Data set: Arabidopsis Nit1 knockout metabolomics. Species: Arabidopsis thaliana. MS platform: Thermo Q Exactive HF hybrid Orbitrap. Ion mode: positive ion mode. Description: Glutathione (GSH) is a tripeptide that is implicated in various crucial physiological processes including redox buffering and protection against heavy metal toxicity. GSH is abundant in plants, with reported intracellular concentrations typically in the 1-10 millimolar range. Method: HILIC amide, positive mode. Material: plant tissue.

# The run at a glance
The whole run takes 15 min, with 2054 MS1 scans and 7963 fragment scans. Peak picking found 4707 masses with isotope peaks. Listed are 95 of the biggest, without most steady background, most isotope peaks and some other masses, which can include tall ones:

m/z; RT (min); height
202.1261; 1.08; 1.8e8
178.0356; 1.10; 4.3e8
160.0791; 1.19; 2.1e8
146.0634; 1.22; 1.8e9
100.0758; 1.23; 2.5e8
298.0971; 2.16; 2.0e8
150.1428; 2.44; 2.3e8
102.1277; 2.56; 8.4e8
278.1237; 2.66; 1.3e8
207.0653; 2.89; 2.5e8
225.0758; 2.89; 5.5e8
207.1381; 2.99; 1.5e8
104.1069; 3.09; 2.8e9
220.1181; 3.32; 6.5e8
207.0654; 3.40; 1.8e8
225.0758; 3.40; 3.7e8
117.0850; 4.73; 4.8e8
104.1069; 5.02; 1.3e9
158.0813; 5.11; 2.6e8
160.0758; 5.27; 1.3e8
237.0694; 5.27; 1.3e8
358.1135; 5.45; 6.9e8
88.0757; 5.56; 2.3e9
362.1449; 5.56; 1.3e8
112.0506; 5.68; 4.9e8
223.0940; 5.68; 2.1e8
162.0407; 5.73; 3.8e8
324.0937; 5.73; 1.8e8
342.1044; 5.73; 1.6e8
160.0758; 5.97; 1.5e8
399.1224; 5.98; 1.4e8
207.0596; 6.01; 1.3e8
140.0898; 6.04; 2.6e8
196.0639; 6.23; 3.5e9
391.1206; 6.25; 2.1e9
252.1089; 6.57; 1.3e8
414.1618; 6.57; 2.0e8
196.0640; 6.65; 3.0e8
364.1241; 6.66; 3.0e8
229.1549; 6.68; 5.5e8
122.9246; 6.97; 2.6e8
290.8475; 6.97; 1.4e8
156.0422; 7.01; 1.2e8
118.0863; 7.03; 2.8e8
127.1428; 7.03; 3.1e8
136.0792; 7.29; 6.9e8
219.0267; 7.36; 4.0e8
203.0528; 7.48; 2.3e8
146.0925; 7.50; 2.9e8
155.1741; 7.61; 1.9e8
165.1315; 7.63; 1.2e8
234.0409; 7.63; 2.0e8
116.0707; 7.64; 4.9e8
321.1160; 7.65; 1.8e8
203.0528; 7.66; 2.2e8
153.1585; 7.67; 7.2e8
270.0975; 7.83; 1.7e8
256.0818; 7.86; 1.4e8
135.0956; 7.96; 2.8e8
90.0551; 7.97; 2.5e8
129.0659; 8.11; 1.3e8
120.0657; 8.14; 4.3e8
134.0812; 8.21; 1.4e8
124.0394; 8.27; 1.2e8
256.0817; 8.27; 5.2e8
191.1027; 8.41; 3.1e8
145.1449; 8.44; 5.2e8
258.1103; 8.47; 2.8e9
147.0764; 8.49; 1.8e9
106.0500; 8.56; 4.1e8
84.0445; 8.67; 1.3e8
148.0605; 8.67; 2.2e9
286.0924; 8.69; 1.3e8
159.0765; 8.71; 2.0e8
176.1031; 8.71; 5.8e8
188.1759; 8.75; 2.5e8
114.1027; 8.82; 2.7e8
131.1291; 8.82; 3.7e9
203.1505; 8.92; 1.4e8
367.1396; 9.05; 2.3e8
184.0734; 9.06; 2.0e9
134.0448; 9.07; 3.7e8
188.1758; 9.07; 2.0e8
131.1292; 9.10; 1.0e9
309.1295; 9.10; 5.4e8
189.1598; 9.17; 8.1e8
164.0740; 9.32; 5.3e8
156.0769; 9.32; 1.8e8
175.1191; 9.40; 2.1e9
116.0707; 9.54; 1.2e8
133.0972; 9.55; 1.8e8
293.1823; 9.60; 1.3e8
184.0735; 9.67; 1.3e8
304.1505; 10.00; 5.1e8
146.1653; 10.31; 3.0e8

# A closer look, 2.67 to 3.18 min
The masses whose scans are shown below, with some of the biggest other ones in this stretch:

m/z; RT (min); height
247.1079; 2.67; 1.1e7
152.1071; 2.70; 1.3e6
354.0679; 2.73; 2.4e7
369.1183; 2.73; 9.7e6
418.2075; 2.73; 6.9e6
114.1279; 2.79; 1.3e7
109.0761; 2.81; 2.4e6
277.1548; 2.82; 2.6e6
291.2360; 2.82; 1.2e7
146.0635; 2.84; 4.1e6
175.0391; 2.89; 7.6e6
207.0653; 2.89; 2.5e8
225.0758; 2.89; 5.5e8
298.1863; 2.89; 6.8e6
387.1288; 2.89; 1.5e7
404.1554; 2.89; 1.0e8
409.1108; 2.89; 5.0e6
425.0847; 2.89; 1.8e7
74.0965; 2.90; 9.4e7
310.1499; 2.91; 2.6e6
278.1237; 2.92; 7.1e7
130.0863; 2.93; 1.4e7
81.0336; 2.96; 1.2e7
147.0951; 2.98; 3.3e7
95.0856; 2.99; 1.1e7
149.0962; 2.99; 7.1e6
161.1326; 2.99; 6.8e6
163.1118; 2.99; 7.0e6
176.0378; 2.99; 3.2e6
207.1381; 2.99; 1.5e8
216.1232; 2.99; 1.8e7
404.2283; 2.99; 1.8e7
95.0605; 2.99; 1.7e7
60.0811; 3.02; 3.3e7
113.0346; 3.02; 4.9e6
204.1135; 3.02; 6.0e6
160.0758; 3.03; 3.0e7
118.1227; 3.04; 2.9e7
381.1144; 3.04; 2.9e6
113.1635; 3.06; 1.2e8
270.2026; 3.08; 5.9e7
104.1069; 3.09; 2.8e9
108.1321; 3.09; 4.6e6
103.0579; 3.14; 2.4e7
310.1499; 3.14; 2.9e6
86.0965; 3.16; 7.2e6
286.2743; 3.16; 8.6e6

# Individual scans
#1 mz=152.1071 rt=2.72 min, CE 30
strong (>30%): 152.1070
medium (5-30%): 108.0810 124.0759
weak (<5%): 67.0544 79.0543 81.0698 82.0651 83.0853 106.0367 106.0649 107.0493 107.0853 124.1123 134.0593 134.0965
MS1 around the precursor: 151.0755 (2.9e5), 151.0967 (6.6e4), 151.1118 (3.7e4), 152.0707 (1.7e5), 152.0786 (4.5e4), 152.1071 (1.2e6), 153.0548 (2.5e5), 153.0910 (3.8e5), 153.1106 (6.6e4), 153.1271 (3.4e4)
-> Assigned product ions: 124.1123 C8H14N+, 124.0759 C7H10NO+, 108.0810 C7H10N+, 79.0543 C6H7+. Ion formula C9H14NO+; adduct and structure open. Estimated probability 1.00.

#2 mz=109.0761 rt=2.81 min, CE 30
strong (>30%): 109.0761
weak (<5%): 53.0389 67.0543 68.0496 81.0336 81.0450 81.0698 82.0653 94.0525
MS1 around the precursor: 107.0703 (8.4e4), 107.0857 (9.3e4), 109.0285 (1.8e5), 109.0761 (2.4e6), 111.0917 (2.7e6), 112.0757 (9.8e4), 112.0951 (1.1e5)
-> Fragments: 82.0653 C5H8N+, 81.0450 C4H5N2+, 68.0496 C4H6N+, 67.0543 C5H7+, 53.0389 C4H5+. Ion formula C6H9N2+; adduct and structure open. Estimated probability 1.00.

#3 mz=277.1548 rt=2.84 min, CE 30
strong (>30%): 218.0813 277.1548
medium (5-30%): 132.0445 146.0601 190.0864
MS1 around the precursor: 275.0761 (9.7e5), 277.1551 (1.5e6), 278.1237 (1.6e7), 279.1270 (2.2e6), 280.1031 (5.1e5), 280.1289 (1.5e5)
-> Fragment formulas: 218.0813 C12H12NO3+, 190.0864 C11H12NO2+, 146.0601 C9H8NO+, 132.0445 C8H6NO+. C15H21N2O3+; most likely C15H21N2O3 as [M]+. No structure assigned. Estimated probability 0.70.
Ranked candidates for C15H21N2O3 [M]+:
  0.13 C[N+](C)(C)CCOC(=O)CC1C(=O)Nc2ccccc21 (in silico)
  0.87 other

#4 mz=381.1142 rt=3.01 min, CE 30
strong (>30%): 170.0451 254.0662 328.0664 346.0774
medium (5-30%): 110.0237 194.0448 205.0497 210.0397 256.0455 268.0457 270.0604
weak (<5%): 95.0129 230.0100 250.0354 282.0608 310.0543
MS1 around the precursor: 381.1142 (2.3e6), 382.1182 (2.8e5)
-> C13H21N2O11+; most likely C13H17NO11 as [M+NH4]+. No structure assigned. Estimated probability 0.80.

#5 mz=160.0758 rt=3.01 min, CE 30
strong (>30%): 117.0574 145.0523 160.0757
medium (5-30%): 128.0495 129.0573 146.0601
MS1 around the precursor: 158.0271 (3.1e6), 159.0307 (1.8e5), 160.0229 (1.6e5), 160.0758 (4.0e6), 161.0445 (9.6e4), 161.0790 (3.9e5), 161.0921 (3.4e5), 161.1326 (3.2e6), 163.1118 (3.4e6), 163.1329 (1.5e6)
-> Assigned ions: 146.0601 C9H8NO+, 128.0495 C9H6N+. Ion formula C10H10NO+; adduct and structure open. May be an in-source fragment. Estimated probability 0.99.

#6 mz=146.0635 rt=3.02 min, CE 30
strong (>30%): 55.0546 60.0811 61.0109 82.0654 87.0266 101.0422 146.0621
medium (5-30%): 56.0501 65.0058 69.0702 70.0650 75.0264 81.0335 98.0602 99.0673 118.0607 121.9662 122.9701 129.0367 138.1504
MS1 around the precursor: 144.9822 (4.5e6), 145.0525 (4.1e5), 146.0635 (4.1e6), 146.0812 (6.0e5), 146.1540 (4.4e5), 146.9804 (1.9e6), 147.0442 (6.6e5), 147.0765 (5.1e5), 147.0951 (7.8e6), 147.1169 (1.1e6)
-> Assigned ions: 61.0109 C2H5S+, 55.0546 C4H7+. Ion formula C6H12NOS+; adduct and structure open. Estimated probability 0.98.

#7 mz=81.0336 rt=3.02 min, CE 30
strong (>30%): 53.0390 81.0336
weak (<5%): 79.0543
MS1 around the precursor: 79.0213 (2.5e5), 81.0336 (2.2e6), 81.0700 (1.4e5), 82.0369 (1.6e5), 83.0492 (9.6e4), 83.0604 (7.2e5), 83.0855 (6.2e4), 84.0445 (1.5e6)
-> Ion formula C5H5O+; adduct and structure open. Estimated probability 1.00.

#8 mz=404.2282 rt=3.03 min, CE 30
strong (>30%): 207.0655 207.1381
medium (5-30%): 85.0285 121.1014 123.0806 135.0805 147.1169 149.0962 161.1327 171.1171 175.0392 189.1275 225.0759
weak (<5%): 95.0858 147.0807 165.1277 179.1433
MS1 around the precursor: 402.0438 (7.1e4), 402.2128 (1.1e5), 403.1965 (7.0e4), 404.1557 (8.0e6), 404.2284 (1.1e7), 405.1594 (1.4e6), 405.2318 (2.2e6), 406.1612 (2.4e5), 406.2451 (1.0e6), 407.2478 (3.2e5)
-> Peaks explained: 207.1381 C13H19O2+, 207.0655 C11H11O4+, 189.1275 C13H17O+, 175.0392 C10H7O3+. C19H34NO8+; most likely C19H30O8 as [M+NH4]+. No structure assigned. Estimated probability 0.94.

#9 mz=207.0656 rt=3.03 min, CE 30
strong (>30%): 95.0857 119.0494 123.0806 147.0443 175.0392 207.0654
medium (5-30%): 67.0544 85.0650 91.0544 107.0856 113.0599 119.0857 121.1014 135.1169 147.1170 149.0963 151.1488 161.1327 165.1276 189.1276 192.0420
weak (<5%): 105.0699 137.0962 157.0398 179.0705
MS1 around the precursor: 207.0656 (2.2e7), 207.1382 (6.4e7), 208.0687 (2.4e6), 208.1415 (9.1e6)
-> Ion formula C11H11O4+; adduct and structure open. May be an in-source fragment. Estimated probability 1.00.

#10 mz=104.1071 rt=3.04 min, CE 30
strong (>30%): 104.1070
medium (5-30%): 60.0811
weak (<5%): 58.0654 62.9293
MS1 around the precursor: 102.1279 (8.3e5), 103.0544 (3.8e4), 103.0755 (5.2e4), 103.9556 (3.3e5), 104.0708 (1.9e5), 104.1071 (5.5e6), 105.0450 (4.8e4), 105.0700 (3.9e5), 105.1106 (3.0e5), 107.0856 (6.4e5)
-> Assigned product ions: 60.0811 C3H10N+, 58.0654 C3H8N+. Best structure, with high confidence: Choline, C[N+](C)(C)CCO (C5H14NO, [M]+). Estimated probability 0.93. Likely class: Organonitrogen compounds.
Ranked candidates for C5H14NO [M]+:
  0.93 Choline, C[N+](C)(C)CCO
  0.07 other

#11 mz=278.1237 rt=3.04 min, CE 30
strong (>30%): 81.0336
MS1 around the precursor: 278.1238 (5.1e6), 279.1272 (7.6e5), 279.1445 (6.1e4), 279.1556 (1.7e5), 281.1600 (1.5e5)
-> C11H20NO7+; most likely C11H16O7 as [M+NH4]+. No structure assigned. Estimated probability 0.91.
Ranked candidates for C11H16O7 [M+NH4]+:
  0.19 2-(furan-2-ylmethoxy)-6-(hydroxymethyl)oxane-3,4,5-triol, OCC1OC(OCc2ccco2)C(O)C(O)C1O (in silico)
  0.06 beta-Furfuryl-beta-glucoside, OCC1OC(OCc2ccoc2)C(O)C(O)C1O
  0.75 other

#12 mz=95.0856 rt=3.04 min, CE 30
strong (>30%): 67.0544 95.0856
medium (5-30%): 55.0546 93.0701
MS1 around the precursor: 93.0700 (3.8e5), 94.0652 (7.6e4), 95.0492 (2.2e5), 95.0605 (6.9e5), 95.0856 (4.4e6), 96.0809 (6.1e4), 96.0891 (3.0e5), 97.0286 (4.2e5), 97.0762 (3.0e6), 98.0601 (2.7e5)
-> Assigned ions: 67.0544 C5H7+, 55.0546 C4H7+. Ion formula C7H11+; adduct and structure open. Estimated probability 1.00.

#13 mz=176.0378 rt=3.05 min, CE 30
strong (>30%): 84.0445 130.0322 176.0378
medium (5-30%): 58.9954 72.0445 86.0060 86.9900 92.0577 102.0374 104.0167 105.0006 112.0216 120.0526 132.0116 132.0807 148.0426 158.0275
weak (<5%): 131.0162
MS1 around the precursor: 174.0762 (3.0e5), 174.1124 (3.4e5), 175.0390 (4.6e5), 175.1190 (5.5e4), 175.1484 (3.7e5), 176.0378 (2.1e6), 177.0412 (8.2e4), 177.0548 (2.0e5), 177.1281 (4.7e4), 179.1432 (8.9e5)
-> Fragment formulas: 130.0322 C5H8NOS+, 84.0445 C4H6NO+. Ion formula C6H10NO3S+; adduct and structure open. Estimated probability 1.00.

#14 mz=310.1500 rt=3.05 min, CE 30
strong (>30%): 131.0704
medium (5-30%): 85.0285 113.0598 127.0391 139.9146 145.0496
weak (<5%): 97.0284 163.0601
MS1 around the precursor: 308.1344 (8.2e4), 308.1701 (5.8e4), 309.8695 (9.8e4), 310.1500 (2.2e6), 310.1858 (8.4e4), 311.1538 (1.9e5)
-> Fragment formulas: 131.0704 C6H11O3+, 113.0598 C6H9O2+, 85.0285 C4H5O2+. C12H24NO8+; most likely C12H20O8 as [M+NH4]+. No structure assigned. Estimated probability 0.99.

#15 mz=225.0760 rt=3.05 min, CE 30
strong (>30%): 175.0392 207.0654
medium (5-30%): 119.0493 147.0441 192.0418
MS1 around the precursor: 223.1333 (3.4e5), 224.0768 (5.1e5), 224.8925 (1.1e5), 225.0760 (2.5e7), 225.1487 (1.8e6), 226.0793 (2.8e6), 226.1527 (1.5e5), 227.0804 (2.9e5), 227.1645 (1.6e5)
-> The precursor loses H2O (water) to 207.0654. [M+H]+ of Sinapic acid (C11H12O5); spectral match. COc1cc(C=CC(=O)O)cc(OC)c1O

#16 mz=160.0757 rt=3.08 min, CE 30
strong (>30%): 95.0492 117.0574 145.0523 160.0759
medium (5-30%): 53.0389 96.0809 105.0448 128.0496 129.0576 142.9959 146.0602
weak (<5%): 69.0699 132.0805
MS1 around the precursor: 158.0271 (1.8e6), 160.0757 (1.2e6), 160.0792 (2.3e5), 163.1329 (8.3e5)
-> Fragments: 146.0602 C9H8NO+, 128.0496 C9H6N+, 95.0492 C6H7O+, 53.0389 C4H5+. Ion formula C10H10NO+; adduct and structure open. Estimated probability 0.99.

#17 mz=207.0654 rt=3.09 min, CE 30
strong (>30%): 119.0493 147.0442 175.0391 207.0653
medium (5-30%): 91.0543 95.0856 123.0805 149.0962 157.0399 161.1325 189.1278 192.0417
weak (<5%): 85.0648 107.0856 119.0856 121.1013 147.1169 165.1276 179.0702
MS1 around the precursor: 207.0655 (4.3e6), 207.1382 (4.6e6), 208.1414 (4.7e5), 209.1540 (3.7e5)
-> Comes out with scan 15, and together they fit one molecule, C11H12O5, as [M+H]+ there and [M+H-H2O]+ here. That would make the ion C11H11O4+.

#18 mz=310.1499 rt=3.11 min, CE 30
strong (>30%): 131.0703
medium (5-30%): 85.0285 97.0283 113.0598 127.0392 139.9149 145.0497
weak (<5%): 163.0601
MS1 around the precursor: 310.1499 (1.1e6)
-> Fragment formulas: 131.0703 C6H11O3+, 85.0285 C4H5O2+. C12H24NO8+; most likely C12H20O8 as [M+NH4]+. No structure assigned. Estimated probability 0.99.

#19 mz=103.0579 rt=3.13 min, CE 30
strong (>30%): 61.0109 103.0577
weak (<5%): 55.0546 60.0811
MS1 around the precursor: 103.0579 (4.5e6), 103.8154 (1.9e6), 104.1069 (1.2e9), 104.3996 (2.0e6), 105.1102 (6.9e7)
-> Fragment formulas: 61.0109 C2H5S+, 55.0546 C4H7+. Ion formula C5H11S+; adduct and structure open. Estimated probability 1.00.
Ranked candidates for C5H12OS [M+H-H2O]+:
  0.21 4-methylsulanylbutan-2-ol, CSCCC(C)O
  0.07 4-(Methylthio)butanol, CSCCCCO
  0.72 other

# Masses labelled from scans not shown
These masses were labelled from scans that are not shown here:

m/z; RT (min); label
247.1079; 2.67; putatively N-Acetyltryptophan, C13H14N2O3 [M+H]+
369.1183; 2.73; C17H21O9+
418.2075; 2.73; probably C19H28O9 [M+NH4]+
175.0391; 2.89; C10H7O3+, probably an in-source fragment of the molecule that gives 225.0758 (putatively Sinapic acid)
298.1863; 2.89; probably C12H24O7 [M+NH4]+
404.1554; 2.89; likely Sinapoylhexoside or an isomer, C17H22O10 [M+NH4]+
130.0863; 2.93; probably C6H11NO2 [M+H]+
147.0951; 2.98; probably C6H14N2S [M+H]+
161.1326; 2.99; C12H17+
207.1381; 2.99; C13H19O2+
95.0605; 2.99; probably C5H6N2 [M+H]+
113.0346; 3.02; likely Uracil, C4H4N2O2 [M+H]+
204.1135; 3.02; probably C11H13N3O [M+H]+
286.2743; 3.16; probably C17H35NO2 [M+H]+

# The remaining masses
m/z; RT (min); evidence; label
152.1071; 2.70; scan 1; C9H14NO+
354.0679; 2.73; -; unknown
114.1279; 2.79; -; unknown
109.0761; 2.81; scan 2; C6H9N2+
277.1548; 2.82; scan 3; probably C15H21N2O3 [M]+
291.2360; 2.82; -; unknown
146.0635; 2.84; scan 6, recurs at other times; C6H12NOS+ (perhaps background, or a peak's tail)
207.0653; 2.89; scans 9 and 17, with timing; probably [M+H-H2O]+ of the molecule that gives 225.0758 (putatively Sinapic acid)
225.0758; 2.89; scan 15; putatively Sinapic acid, C11H12O5 [M+H]+
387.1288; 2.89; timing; probably [M+H]+ of the molecule that gives 404.1554 (likely Sinapoylhexoside or an isomer)
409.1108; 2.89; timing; probably [M+Na]+ of the molecule that gives 404.1554 (likely Sinapoylhexoside or an isomer)
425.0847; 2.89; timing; probably [M+K]+ of the molecule that gives 404.1554 (likely Sinapoylhexoside or an isomer)
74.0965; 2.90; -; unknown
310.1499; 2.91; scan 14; probably C12H20O8 [M+NH4]+
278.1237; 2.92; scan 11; probably C11H16O7 [M+NH4]+
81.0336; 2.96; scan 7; C5H5O+
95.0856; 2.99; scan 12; C7H11+
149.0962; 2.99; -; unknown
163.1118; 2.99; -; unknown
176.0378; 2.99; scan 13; C6H10NO3S+
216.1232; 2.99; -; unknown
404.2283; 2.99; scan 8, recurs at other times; probably C19H30O8 [M+NH4]+ (perhaps background, or a peak's tail)
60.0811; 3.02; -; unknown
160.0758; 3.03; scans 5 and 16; C10H10NO+
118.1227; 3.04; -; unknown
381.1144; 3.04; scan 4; probably C13H17NO11 [M+NH4]+
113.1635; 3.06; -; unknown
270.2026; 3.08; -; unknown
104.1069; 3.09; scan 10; Choline, C5H14NO [M]+
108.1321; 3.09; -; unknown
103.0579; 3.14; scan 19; C5H11S+
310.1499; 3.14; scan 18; probably C12H20O8 [M+NH4]+
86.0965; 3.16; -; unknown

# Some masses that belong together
- At 2.89 min, 3 masses probably come from one molecule, putatively Sinapic acid (C11H12O5): 225.0758 [M+H]+, 207.0653 [M+H-H2O]+ and 175.0391 fragment.
- At 2.89 min, 4 masses probably come from one molecule, likely Sinapoylhexoside or an isomer (C17H22O10): 404.1554 [M+NH4]+, 387.1288 [M+H]+, 409.1108 [M+Na]+ and 425.0847 [M+K]+.